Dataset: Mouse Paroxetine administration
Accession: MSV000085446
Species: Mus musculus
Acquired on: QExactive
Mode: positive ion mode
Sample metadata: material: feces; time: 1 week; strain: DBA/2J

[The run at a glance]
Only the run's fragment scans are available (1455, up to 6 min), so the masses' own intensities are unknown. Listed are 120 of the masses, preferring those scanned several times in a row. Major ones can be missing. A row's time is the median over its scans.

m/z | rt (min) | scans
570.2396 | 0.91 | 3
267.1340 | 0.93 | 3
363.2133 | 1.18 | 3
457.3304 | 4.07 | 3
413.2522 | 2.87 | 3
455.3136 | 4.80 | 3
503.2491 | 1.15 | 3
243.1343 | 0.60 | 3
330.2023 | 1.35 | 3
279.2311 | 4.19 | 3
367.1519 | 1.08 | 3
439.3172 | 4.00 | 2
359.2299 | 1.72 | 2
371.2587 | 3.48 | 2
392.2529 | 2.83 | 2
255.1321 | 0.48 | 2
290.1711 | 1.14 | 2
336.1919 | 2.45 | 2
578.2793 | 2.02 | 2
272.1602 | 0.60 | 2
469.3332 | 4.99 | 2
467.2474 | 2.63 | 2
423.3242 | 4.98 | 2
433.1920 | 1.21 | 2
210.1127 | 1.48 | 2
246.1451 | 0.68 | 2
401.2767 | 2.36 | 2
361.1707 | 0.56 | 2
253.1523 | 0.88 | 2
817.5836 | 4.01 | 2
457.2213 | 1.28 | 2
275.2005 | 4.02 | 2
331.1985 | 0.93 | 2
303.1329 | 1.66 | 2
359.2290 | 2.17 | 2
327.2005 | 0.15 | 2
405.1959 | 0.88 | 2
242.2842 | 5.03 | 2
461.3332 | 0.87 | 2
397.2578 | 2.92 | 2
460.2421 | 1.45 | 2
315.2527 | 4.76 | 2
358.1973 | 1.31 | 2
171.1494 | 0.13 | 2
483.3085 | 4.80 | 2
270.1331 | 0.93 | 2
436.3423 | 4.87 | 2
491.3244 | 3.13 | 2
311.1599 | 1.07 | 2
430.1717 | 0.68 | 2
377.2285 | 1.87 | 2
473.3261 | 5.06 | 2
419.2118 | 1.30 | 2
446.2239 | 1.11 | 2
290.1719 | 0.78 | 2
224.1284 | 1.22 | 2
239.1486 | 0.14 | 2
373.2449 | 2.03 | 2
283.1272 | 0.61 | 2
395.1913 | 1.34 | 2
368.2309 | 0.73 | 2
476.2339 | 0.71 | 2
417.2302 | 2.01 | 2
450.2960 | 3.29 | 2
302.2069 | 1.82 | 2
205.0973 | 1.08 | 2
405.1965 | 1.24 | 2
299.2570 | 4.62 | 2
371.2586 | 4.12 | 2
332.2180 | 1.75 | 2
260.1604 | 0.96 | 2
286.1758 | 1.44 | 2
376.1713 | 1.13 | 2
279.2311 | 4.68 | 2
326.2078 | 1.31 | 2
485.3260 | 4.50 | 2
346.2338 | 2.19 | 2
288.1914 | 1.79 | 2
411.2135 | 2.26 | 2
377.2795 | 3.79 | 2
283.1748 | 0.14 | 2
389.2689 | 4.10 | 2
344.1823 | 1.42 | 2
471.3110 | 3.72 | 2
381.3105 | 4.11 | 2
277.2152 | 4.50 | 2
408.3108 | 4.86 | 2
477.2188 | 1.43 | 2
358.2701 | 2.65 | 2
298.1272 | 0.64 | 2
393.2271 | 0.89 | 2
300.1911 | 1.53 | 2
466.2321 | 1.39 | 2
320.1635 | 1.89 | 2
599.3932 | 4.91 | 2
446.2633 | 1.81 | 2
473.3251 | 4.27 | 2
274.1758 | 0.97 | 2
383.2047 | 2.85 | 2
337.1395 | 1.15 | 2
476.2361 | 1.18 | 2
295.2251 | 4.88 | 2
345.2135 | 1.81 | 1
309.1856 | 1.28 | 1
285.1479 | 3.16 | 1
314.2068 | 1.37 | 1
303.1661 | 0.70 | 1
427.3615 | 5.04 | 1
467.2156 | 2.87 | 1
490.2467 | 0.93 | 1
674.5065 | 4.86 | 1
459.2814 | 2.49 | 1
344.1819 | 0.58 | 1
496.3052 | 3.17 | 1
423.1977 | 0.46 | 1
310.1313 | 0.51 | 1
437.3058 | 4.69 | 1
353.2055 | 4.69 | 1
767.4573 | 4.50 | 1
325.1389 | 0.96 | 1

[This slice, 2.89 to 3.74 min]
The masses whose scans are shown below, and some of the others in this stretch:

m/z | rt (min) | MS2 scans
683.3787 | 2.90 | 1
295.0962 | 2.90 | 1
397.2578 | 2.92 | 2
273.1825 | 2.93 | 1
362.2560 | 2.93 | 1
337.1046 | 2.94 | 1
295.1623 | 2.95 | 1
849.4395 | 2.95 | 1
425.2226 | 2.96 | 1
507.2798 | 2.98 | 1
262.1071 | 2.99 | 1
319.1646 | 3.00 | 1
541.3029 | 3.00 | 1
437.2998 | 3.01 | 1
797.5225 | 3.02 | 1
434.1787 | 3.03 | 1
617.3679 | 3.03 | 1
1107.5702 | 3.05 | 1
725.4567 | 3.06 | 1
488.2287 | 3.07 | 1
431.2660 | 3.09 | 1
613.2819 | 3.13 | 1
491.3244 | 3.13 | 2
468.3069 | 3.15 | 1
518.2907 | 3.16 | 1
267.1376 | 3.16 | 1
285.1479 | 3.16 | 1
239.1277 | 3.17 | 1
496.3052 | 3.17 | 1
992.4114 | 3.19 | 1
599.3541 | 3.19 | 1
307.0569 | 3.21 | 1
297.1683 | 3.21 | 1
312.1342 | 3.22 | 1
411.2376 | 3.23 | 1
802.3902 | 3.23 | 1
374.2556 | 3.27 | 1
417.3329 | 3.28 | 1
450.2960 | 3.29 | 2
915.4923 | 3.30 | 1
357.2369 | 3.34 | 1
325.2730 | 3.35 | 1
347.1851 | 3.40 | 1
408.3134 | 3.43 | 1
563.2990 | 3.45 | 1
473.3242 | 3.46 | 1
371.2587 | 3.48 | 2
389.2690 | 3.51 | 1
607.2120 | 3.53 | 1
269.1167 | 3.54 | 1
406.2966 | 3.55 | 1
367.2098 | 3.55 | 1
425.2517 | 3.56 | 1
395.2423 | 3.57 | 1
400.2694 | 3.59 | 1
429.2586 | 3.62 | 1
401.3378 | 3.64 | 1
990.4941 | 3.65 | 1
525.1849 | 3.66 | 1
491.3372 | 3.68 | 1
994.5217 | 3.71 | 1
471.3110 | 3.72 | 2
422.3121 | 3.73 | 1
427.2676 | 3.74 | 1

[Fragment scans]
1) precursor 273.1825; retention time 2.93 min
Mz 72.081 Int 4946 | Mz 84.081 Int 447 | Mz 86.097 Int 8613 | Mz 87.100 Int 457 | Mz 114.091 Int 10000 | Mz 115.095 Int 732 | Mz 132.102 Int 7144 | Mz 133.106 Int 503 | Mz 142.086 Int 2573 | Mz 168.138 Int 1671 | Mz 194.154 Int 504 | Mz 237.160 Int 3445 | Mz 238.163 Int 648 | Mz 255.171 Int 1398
The ion is C13H25N2O4+. Estimated probability 1.00. Class: Carboxylic acids and derivatives.
Peaks:
255.171 C13H23N2O3+ (loss of H2O)
237.160 C13H21N2O2+ (loss of 2 H2O)
194.154 C12H20NO+ (loss of CH5NO3)
168.138 C10H18NO+ (loss of C3H7NO3)
142.086 C7H12NO2+ (loss of C6H13NO2)
132.102 C6H14NO2+ (loss of C7H11NO2)
114.091 C6H12NO+ (loss of C7H13NO3)
86.097 C5H12N+ (loss of C8H13NO4)
84.081 C5H10N+ (loss of C8H15NO4)
72.081 C4H10N+

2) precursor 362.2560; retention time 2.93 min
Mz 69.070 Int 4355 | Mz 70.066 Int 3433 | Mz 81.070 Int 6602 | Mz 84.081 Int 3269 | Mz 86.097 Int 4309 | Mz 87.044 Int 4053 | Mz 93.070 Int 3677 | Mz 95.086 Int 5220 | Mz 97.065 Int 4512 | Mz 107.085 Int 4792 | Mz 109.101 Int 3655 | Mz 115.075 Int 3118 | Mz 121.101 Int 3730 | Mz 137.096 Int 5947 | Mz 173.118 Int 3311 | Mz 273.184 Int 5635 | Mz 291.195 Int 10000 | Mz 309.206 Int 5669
The ion is C18H36NO6+. Estimated probability 1.00.
Peaks:
309.206 C18H29O4+ (loss of 2 H2O + NH3)
291.195 C18H27O3+
273.184 C18H25O2+
173.118 C9H17O3+ (loss of C9H19NO3)
137.096 C9H13O+
121.101 C9H13+
115.075 C6H11O2+
109.101 C8H13+
107.085 C8H11+
97.065 C6H9O+
95.086 C7H11+
93.070 C7H9+
87.044 C4H7O2+
81.070 C6H9+
69.070 C5H9+

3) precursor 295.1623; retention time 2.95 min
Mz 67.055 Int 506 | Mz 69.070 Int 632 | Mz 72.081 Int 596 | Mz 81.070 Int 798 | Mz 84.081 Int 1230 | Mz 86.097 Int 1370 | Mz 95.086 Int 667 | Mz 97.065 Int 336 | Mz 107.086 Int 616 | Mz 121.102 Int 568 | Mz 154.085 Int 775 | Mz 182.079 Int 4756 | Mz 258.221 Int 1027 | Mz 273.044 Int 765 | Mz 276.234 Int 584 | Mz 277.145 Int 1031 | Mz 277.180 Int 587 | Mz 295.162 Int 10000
C13H24N2NaO4+; most likely C13H24N2O4 as [M+Na]+. No structure assigned. Estimated probability 0.97. Class: Carboxylic acids and derivatives.
Peaks:
295.162 C13H24N2NaO4+ (precursor)
182.079 C7H13NNaO3+ (loss of C6H11NO)
154.085 C6H13NNaO2+ (loss of C7H11NO2)
121.102 C9H13+ (loss of C4H11N2NaO4)
107.086 C8H11+ (loss of C5H13N2NaO4)
97.065 C6H9O+ (loss of C7H15N2NaO3)
95.086 C7H11+
86.097 C5H12N+
84.081 C5H10N+
81.070 C6H9+
72.081 C4H10N+
69.070 C5H9+
67.055 C5H7+

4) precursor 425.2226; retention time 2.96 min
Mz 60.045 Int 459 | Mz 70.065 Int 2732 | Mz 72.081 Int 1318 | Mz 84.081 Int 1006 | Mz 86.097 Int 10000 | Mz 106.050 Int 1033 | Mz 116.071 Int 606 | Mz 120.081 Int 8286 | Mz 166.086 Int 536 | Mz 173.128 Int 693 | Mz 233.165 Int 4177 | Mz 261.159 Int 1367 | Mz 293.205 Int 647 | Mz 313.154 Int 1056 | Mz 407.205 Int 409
Small ions: 116.071 C5H10NO2+, 106.050 C3H8NO3+, 86.097 C5H12N+, 84.081 C5H10N+, 72.081 C4H10N+, 70.065 C4H8N+. Possible markers: 86.097 (leucine or isoleucine immonium), 70.065 (proline immonium).

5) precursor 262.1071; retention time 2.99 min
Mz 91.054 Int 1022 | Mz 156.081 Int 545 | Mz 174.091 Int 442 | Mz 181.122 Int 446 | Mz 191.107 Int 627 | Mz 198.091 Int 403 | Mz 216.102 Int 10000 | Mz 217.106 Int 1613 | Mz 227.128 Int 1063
C14H16NO4+; most likely C14H15NO4 as [M+H]+. No structure assigned. Estimated probability 0.97.
Peaks:
216.102 C13H14NO2+ (loss of CH2O2)
198.091 C13H12NO+ (loss of CH2O2 + H2O)
191.107 C12H15O2+ (loss of C2HNO2)
174.091 C11H12NO+ (loss of C3H4O3)
156.081 C11H10N+ (loss of C3H6O4)
91.054 C7H7+ (loss of C7H9NO4)

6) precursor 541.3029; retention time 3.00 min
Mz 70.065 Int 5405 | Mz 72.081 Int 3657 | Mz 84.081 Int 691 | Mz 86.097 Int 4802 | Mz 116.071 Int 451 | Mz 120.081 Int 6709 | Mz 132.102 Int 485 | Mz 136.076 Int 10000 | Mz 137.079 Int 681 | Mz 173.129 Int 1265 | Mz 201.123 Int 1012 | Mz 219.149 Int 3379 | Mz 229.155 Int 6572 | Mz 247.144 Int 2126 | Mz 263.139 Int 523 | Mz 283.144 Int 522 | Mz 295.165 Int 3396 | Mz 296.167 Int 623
C29H41N4O6+; most likely C29H40N4O6 as [M+H]+. No structure assigned. Estimated probability 0.92.
Chance of each structure for C29H40N4O6 [M+H]+:
0.12 CCC(C)C(NC(=O)C(Cc1ccc(O)cc1)NC(=O)C(Cc1ccccc1)NC(=O)C(N)C(C)C)C(=O)O (in silico)
0.88 something else
Peaks:
295.165 C15H23N2O4+
283.144 C17H19N2O2+
263.139 C14H19N2O3+
247.144 C14H19N2O2+
229.155 C11H21N2O3+
219.149 C13H19N2O+
201.123 C9H17N2O3+
173.129 C8H17N2O2+
136.076 C8H10NO+
132.102 C6H14NO2+
116.071 C5H10NO2+
86.097 C5H12N+
84.081 C5H10N+
72.081 C4H10N+
70.065 C4H8N+

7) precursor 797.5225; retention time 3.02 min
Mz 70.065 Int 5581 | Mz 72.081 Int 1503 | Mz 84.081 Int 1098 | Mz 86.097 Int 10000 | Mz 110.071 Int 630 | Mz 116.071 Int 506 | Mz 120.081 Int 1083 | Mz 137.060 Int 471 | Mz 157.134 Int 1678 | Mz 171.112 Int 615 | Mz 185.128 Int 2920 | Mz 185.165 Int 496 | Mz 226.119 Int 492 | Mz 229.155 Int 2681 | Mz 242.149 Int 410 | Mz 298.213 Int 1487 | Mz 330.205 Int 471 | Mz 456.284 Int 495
Small ions: 116.071 C5H10NO2+, 86.097 C5H12N+, 84.081 C5H10N+, 72.081 C4H10N+, 70.065 C4H8N+. Possible markers: 86.097 (leucine or isoleucine immonium), 70.065 (proline immonium).

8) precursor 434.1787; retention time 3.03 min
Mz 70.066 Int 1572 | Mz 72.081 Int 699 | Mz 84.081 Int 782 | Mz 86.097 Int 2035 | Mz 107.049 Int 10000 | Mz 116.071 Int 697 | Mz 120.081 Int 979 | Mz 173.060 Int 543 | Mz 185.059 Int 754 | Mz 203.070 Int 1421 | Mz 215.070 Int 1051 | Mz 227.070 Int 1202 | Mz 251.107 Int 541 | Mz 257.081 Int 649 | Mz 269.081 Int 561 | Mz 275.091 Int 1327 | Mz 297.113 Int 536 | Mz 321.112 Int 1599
The ion is C22H28NO8+. Estimated probability 0.98.
Peaks:
321.112 C20H17O4+
297.113 C18H17O4+ (loss of C4H11NO4)
275.091 C15H15O5+ (loss of C7H13NO3)
269.081 C16H13O4+ (loss of C6H15NO4)
257.081 C15H13O4+ (loss of C7H15NO4)
251.107 C17H15O2+ (loss of C5H13NO6)
227.070 C14H11O3+
215.070 C13H11O3+
203.070 C12H11O3+
185.059 C12H9O2+
173.060 C11H9O2+
107.049 C7H7O+

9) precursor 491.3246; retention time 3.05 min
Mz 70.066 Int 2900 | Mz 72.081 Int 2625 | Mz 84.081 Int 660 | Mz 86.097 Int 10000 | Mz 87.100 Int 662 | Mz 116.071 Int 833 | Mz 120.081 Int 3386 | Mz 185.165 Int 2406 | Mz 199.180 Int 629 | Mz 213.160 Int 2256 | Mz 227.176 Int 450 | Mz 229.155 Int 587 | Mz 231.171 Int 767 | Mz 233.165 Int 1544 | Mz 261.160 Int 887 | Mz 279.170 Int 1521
C26H43N4O5+; most likely C26H42N4O5 as [M+H]+. No structure assigned. Estimated probability 0.98. Class: Polypeptides.
Peaks:
279.170 C15H23N2O3+
261.160 C15H21N2O2+
233.165 C14H21N2O+
231.171 C11H23N2O3+
229.155 C11H21N2O3+
227.176 C12H23N2O2+
213.160 C11H21N2O2+
199.180 C11H23N2O+
185.165 C10H21N2O+
116.071 C5H10NO2+
86.097 C5H12N+
84.081 C5H10N+
72.081 C4H10N+
70.066 C4H8N+

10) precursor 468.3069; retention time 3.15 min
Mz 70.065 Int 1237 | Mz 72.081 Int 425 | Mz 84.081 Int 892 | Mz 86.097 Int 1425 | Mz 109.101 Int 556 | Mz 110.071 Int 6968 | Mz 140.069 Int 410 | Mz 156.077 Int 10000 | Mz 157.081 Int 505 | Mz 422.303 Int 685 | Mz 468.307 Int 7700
C24H42N3O6+; most likely C24H41N3O6 as [M+H]+. No structure assigned. Estimated probability 0.92. Class: Carboxylic acids and derivatives.
Peaks:
468.307 C24H42N3O6+ (precursor)
422.303 C23H40N3O4+ (loss of CH2O2)
156.077 C6H10N3O2+
110.071 C5H8N3+
109.101 C8H13+
86.097 C5H12N+
84.081 C5H10N+
72.081 C4H10N+
70.065 C4H8N+

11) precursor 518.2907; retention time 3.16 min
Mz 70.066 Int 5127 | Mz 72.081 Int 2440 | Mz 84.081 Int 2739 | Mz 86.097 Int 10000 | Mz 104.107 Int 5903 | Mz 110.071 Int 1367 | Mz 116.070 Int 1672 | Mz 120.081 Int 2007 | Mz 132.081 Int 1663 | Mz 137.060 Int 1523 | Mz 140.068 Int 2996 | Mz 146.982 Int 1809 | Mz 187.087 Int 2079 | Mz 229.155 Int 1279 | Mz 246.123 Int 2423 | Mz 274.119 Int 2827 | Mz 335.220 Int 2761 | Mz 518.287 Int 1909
Small ions: 132.081 C9H10N+, 116.070 C5H10NO2+, 104.107 C5H14NO+, 86.097 C5H12N+, 84.081 C5H10N+, 72.081 C4H10N+, 70.066 C4H8N+. Possible markers: 104.107 (choline), 86.097 (leucine or isoleucine immonium), 84.081 (lysine or pipecolate immonium).

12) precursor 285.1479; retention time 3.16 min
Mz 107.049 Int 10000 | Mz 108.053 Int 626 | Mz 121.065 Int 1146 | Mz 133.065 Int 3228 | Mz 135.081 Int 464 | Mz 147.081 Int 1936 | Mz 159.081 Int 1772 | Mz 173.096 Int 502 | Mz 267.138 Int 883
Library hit: Enterodiol; C18H22O4; [M+H-H2O]+; OCC(Cc1cccc(O)c1)C(CO)Cc1cccc(O)c1. (Lignans, neolignans and related compounds / Dibenzylbutane lignans).
Peaks:
267.138 C18H19O2+ (loss of H2O)
173.096 C12H13O+ (loss of C6H8O2)
159.081 C11H11O+ (loss of C7H10O2)
147.081 C10H11O+ (loss of C8H10O2)
135.081 C9H11O+ (loss of C9H10O2)
133.065 C9H9O+ (loss of C9H12O2)
121.065 C8H9O+ (loss of C10H12O2)
107.049 C7H7O+ (loss of C11H14O2)

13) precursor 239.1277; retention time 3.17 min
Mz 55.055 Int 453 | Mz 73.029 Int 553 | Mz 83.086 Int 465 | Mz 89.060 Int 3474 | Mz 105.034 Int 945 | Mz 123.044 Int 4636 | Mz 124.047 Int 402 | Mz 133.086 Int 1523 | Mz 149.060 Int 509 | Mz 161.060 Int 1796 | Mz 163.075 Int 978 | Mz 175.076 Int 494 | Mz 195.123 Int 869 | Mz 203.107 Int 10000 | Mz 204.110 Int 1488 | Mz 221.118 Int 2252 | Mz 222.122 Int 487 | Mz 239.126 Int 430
C13H19O4+; most likely C13H18O4 as [M+H]+. No structure assigned. Estimated probability 0.93.
Peaks:
239.126 C13H19O4+ (precursor)
221.118 C13H17O3+ (loss of H2O)
203.107 C13H15O2+ (loss of 2 H2O)
175.076 C11H11O2+
163.075 C10H11O2+ (loss of C3H8O2)
161.060 C10H9O2+
149.060 C9H9O2+ (loss of C4H10O2)
133.086 C6H13O3+ (loss of C7H6O)
123.044 C7H7O2+ (loss of C6H12O2)
105.034 C7H5O+ (loss of C6H14O3)
89.060 C4H9O2+ (loss of C9H10O2)
83.086 C6H11+ (loss of C7H8O4)
73.029 C3H5O2+ (loss of C10H14O2)
55.055 C4H7+ (loss of C9H12O4)

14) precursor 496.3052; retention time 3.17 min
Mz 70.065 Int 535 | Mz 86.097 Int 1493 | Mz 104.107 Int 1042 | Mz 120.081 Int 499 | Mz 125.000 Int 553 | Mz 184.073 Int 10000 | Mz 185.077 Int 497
Lipid PC 15:0 (C23H46NO8P, [M+H]+); chains and positions are not fixed. Estimated probability 0.93.
Peaks:
184.073 C5H15NO4P+
125.000 C2H6O4P+
104.107 C5H14NO+
86.097 C5H12N+
70.065 C4H8N+

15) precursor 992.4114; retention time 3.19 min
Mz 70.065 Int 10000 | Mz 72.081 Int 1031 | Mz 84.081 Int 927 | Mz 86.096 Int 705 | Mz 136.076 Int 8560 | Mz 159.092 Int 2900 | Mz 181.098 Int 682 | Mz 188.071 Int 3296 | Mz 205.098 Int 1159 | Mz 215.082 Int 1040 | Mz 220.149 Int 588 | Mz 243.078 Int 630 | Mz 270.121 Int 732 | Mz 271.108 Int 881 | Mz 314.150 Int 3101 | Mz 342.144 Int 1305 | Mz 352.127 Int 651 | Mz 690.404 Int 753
Legumenin, CC(C)C1NC(=O)C2NC(=O)C(Cc3ccc(O)cc3)NC(=O)C3CCCN3C(=O)C3CC(Oc4ccc(cc4)CC(NC1=O)C(=O)NC(C(C)O)C(=O)NC(C(=O)O)Cc1cn2c2ccccc12)C(=O)N3 or a close isomer (C50H57N9O13, [M+H]+). Estimated probability 0.90.
Chance of each structure for C50H57N9O13 [M+H]+:
0.39 Legumenin, CC(C)C1NC(=O)C2NC(=O)C(Cc3ccc(O)cc3)NC(=O)C3CCCN3C(=O)C3CC(Oc4ccc(cc4)CC(NC1=O)C(=O)NC(C(C)O)C(=O)NC(C(=O)O)Cc1cn2c2ccccc12)C(=O)N3
0.61 something else
Peaks:
314.150 C17H20N3O3+
271.108 C15H15N2O3+
243.078 C13H11N2O3+
215.082 C12H11N2O2+
205.098 C11H13N2O2+
188.071 C11H10NO2+
181.098 C9H13N2O2+
159.092 C10H11N2+
136.076 C8H10NO+
86.096 C5H12N+
84.081 C5H10N+
72.081 C4H10N+
70.065 C4H8N+

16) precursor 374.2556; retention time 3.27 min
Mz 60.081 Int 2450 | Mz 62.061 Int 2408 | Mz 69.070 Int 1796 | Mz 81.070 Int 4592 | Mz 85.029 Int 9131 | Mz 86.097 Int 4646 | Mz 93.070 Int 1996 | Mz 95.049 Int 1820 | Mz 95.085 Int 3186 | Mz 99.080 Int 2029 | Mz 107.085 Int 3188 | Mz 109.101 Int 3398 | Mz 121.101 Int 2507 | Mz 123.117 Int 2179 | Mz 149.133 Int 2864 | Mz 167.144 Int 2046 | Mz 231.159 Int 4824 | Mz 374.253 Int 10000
CAR 12:1;O2, C19H35NO6, [M+H]+; acylcarnitine by its class-specific fragments.
Peaks:
374.253 C19H36NO6+ (precursor)
231.159 C12H23O4+ (loss of C7H13NO2)
167.144 C11H19O+
149.133 C11H17+
123.117 C9H15+
121.101 C9H13+
109.101 C8H13+
107.085 C8H11+
99.080 C6H11O+
95.085 C7H11+
95.049 C6H7O+
93.070 C7H9+
86.097 C5H12N+
85.029 C4H5O2+
81.070 C6H9+
69.070 C5H9+
62.061 C2H8NO+
60.081 C3H10N+

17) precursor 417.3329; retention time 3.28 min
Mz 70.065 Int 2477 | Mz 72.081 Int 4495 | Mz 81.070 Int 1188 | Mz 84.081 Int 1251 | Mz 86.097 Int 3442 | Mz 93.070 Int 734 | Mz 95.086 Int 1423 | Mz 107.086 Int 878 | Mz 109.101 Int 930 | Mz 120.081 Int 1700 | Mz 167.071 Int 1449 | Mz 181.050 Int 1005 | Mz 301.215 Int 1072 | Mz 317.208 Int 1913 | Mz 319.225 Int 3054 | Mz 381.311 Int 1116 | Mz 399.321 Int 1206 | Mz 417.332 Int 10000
The ion is C22H45N2O5+. Estimated probability 0.99.
Peaks:
417.332 C22H45N2O5+ (precursor)
399.321 C22H43N2O4+ (loss of H2O)
381.311 C22H41N2O3+ (loss of 2 H2O)
319.225 C15H31N2O5+ (loss of C7H14)
317.208 C15H29N2O5+ (loss of C7H16)
181.050 C9H9O4+
167.071 C9H11O3+
109.101 C8H13+
107.086 C8H11+
95.086 C7H11+
93.070 C7H9+
86.097 C5H12N+
84.081 C5H10N+
81.070 C6H9+
72.081 C4H10N+
70.065 C4H8N+

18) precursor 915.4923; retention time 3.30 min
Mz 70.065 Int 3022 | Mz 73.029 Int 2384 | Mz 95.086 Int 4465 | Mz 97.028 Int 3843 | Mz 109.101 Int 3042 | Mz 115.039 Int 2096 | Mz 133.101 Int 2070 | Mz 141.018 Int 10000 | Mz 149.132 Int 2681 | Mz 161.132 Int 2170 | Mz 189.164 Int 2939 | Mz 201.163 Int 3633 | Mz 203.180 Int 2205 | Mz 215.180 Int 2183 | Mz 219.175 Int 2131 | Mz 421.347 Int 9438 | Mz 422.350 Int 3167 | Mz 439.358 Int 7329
Small ions: 161.132 C12H17+, 149.132 C11H17+, 133.101 C10H13+, 115.039 C5H7O3+, 109.101 C8H13+, 95.086 C7H11+, 73.029 C3H5O2+, 70.065 C4H8N+. Possible markers: 70.065 (proline immonium).

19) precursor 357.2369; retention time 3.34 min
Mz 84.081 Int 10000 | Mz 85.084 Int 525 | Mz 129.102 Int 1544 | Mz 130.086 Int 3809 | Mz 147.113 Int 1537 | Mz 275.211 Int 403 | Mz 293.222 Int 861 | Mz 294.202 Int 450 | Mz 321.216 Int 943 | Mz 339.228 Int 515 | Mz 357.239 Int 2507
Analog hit: FA 11:1 amide of lysine | [M+H]+ | delta +43.9898 | +CO2. That gives C18H32N2O5 ([M+H]+). Suggests a carboxyl group added. The scaffold is a hypothesis.
Peaks:
357.239 C18H33N2O5+ (precursor)
147.113 C6H15N2O2+
130.086 C6H12NO2+
129.102 C6H13N2O+
84.081 C5H10N+

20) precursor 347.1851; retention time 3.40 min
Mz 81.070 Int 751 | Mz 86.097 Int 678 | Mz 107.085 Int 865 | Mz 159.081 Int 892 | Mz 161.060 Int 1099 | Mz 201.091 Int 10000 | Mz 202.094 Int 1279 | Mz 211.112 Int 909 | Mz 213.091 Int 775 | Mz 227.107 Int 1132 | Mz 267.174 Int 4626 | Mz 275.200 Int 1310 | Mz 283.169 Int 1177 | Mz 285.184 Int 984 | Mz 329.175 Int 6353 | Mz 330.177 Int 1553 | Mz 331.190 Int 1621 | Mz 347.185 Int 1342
The ion is C20H27O5+. Estimated probability 1.00.
Peaks:
347.185 C20H27O5+ (precursor)
329.175 C20H25O4+ (loss of H2O)
285.184 C19H25O2+ (loss of CH2O3)
283.169 C19H23O2+ (loss of CH2O2 + H2O)
275.200 C18H27O2+ (loss of C2O3)
267.174 C19H23O+ (loss of CH4O4)
227.107 C15H15O2+ (loss of C5H12O3)
213.091 C14H13O2+ (loss of C6H14O3)
211.112 C15H15O+ (loss of C5H12O4)
201.091 C13H13O2+ (loss of C7H14O3)
161.060 C10H9O2+ (loss of C10H18O3)
159.081 C11H11O+ (loss of C9H16O4)
107.085 C8H11+
81.070 C6H9+

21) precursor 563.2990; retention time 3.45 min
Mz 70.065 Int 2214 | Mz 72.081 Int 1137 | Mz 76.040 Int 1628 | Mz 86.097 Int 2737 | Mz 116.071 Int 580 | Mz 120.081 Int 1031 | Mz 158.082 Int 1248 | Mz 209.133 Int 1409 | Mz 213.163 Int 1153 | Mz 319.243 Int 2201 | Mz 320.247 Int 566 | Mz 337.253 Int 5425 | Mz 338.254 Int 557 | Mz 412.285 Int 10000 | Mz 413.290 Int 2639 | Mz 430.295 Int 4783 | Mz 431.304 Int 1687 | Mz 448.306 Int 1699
The ion is C26H47N2O9S+. Estimated probability 0.92. Class: Steroids and steroid derivatives.
Peaks:
213.163 C16H21+
158.082 C7H12NO3+
116.071 C5H10NO2+
86.097 C5H12N+
76.040 C2H6NO2+
72.081 C4H10N+
70.065 C4H8N+

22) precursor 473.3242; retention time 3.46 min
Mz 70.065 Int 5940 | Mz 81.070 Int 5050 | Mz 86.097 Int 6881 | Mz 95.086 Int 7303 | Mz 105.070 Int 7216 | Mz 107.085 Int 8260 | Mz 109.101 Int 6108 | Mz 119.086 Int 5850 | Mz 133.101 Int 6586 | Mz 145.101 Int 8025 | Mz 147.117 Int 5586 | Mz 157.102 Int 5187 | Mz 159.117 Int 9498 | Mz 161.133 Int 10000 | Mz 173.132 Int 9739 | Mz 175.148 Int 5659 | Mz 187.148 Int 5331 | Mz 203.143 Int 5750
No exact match. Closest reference: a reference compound, C=C1C(OC2OCC(O)C(O)C2O)CC2C(C)(C)C(O)CCC2(C)C1CCC(C)=CCO ([M+NH4]+ 472.3269), shifted by +0.9952 (+N -CH). So [M+NH4]+ of C24H41NO7. Treat the relationship as a lead only.
Peaks:
187.148 C14H19+
175.148 C13H19+
173.132 C13H17+
161.133 C12H17+
159.117 C12H15+
157.102 C12H13+
147.117 C11H15+
145.101 C11H13+
133.101 C10H13+
119.086 C9H11+
109.101 C8H13+
107.085 C8H11+
105.070 C8H9+
95.086 C7H11+
81.070 C6H9+
70.065 C4H8N+

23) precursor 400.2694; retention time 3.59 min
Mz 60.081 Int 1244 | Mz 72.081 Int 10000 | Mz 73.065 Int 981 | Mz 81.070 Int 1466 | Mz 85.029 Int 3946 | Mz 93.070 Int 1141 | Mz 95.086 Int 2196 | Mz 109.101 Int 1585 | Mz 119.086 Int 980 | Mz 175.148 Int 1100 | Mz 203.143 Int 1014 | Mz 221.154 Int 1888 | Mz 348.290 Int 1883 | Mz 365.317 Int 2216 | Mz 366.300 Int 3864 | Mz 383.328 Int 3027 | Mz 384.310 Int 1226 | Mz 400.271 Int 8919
A weak lead: CAR 14:2;O2, C21H37NO6, [M+H]+. Estimated probability 0.90.
Peaks:
400.271 C21H38NO6+ (precursor)
221.154 C14H21O2+ (loss of C7H17NO4)
203.143 C14H19O+
175.148 C13H19+
119.086 C9H11+
109.101 C8H13+
95.086 C7H11+
93.070 C7H9+
85.029 C4H5O2+
81.070 C6H9+
73.065 C4H9O+
72.081 C4H10N+
60.081 C3H10N+

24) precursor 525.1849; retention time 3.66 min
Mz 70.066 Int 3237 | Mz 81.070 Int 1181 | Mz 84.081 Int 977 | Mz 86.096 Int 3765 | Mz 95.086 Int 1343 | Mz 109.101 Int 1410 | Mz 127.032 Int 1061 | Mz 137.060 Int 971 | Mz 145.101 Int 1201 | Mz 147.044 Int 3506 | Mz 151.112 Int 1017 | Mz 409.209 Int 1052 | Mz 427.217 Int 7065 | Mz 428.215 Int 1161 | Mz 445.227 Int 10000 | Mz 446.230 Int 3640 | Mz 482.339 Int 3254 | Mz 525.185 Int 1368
Mass differences fit SO3 to 445.227. Small ions: 151.112 C10H15O+, 145.101 C11H13+, 109.101 C8H13+, 95.086 C7H11+, 86.096 C5H12N+, 84.081 C5H10N+, 81.070 C6H9+, 70.066 C4H8N+. Possible markers: 86.096 (leucine or isoleucine immonium), 70.066 (proline immonium).

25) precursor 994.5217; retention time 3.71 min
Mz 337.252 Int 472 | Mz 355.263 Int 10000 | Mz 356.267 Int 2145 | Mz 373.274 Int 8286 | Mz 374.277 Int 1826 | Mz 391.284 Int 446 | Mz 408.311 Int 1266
The ion is C48H84NO16S2+. This ion alone may not settle the call. Estimated probability 0.92.
Peaks:
408.311 C24H42NO4+
391.284 C24H39O4+
373.274 C24H37O3+
355.263 C24H35O2+
337.252 C24H33O+

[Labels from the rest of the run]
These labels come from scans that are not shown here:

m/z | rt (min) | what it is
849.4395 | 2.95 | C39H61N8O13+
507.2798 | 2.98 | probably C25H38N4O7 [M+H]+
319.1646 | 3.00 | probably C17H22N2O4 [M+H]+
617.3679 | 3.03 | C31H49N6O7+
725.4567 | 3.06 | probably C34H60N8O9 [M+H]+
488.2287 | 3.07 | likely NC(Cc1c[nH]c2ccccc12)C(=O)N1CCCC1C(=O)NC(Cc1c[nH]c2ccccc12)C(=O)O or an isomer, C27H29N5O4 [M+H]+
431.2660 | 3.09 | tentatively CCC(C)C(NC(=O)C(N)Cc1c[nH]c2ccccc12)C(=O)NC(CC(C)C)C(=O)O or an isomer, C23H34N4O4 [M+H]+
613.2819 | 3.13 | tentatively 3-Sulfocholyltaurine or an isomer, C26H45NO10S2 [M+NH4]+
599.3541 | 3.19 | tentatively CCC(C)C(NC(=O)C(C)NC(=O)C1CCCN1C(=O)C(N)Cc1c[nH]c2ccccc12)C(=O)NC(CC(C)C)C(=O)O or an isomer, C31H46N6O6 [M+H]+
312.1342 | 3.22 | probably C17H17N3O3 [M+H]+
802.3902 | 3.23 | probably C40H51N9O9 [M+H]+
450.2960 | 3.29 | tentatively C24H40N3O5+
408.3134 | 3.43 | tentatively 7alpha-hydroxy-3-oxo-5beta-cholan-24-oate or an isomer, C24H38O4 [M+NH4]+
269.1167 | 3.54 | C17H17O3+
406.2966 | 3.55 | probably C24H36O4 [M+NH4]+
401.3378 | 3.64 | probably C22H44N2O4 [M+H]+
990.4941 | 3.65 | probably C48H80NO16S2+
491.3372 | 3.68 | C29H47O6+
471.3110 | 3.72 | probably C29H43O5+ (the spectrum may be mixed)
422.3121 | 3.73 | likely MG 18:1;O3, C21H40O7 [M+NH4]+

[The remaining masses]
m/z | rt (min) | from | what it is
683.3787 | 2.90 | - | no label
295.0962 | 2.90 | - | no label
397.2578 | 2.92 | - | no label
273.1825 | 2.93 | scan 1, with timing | probably [M+H]+ of the molecule that gives 295.1623 (C13H24N2O4)
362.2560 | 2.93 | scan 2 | C18H36NO6+
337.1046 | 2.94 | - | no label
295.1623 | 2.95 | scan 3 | probably C13H24N2O4 [M+Na]+
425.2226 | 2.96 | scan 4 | no label
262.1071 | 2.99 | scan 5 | probably C14H15NO4 [M+H]+
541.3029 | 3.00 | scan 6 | probably C29H40N4O6 [M+H]+
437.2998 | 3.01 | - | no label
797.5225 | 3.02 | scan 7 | no label
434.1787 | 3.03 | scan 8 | C22H28NO8+
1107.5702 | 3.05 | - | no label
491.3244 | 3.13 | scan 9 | probably C26H42N4O5 [M+H]+
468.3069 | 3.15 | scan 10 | probably C24H41N3O6 [M+H]+
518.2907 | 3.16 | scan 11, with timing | probably [M+Na]+ of the molecule that gives 496.3052 (PC 15:0)
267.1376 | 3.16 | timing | probably [M+H-2H2O]+ of the molecule that gives 285.1479 (putatively Enterodiol)
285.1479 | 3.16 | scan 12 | putatively Enterodiol, C18H22O4 [M+H-H2O]+
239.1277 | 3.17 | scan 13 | probably C13H18O4 [M+H]+
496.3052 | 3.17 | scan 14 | PC 15:0, C23H46NO8P [M+H]+
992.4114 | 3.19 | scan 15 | Legumenin or an isomer, C50H57N9O13 [M+H]+
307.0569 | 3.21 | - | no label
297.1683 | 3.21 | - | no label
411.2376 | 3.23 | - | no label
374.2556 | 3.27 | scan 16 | CAR 12:1;O2, C19H35NO6 [M+H]+
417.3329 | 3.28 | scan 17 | C22H45N2O5+
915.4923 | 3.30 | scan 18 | no label
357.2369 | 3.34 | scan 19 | probably C18H32N2O5 [M+H]+
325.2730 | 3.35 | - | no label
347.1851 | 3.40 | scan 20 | C20H27O5+
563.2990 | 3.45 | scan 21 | C26H47N2O9S+
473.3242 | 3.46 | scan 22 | probably C24H41NO7 [M+NH4]+
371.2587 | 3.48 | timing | probably [M+H-H2O]+ of the molecule that gives 406.2966 (C24H36O4)
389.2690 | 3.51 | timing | probably [M+H]+ of the molecule that gives 406.2966 (C24H36O4)
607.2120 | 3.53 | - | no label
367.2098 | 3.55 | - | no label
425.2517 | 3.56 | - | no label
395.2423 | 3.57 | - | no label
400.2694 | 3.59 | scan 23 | tentatively CAR 14:2;O2, C21H37NO6 [M+H]+
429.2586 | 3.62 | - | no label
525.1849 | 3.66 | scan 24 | no label
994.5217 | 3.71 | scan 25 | probably C48H84NO16S2+
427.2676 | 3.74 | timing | probably [M+Na]+ of the molecule that gives 422.3121 (likely MG 18:1;O3)

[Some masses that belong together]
- At 2.95 min, 2 masses probably come from one molecule, C13H24N2O4: 295.1623 [M+Na]+ and 273.1825 [M+H]+.
- At 3.16 min, 2 masses probably come from one molecule, putatively Enterodiol (C18H22O4): 285.1479 [M+H-H2O]+ and 267.1376 [M+H-2H2O]+.
- At 3.17 min, 2 masses probably come from one molecule, PC 15:0 (C23H46NO8P): 496.3052 [M+H]+ and 518.2907 [M+Na]+.
- At 3.55 min, 3 masses probably come from one molecule, C24H36O4: 406.2966 [M+NH4]+, 389.2690 [M+H]+ and 371.2587 [M+H-H2O]+.
- At 3.73 min, 2 masses probably come from one molecule, likely MG 18:1;O3 (C21H40O7): 422.3121 [M+NH4]+ and 427.2676 [M+Na]+.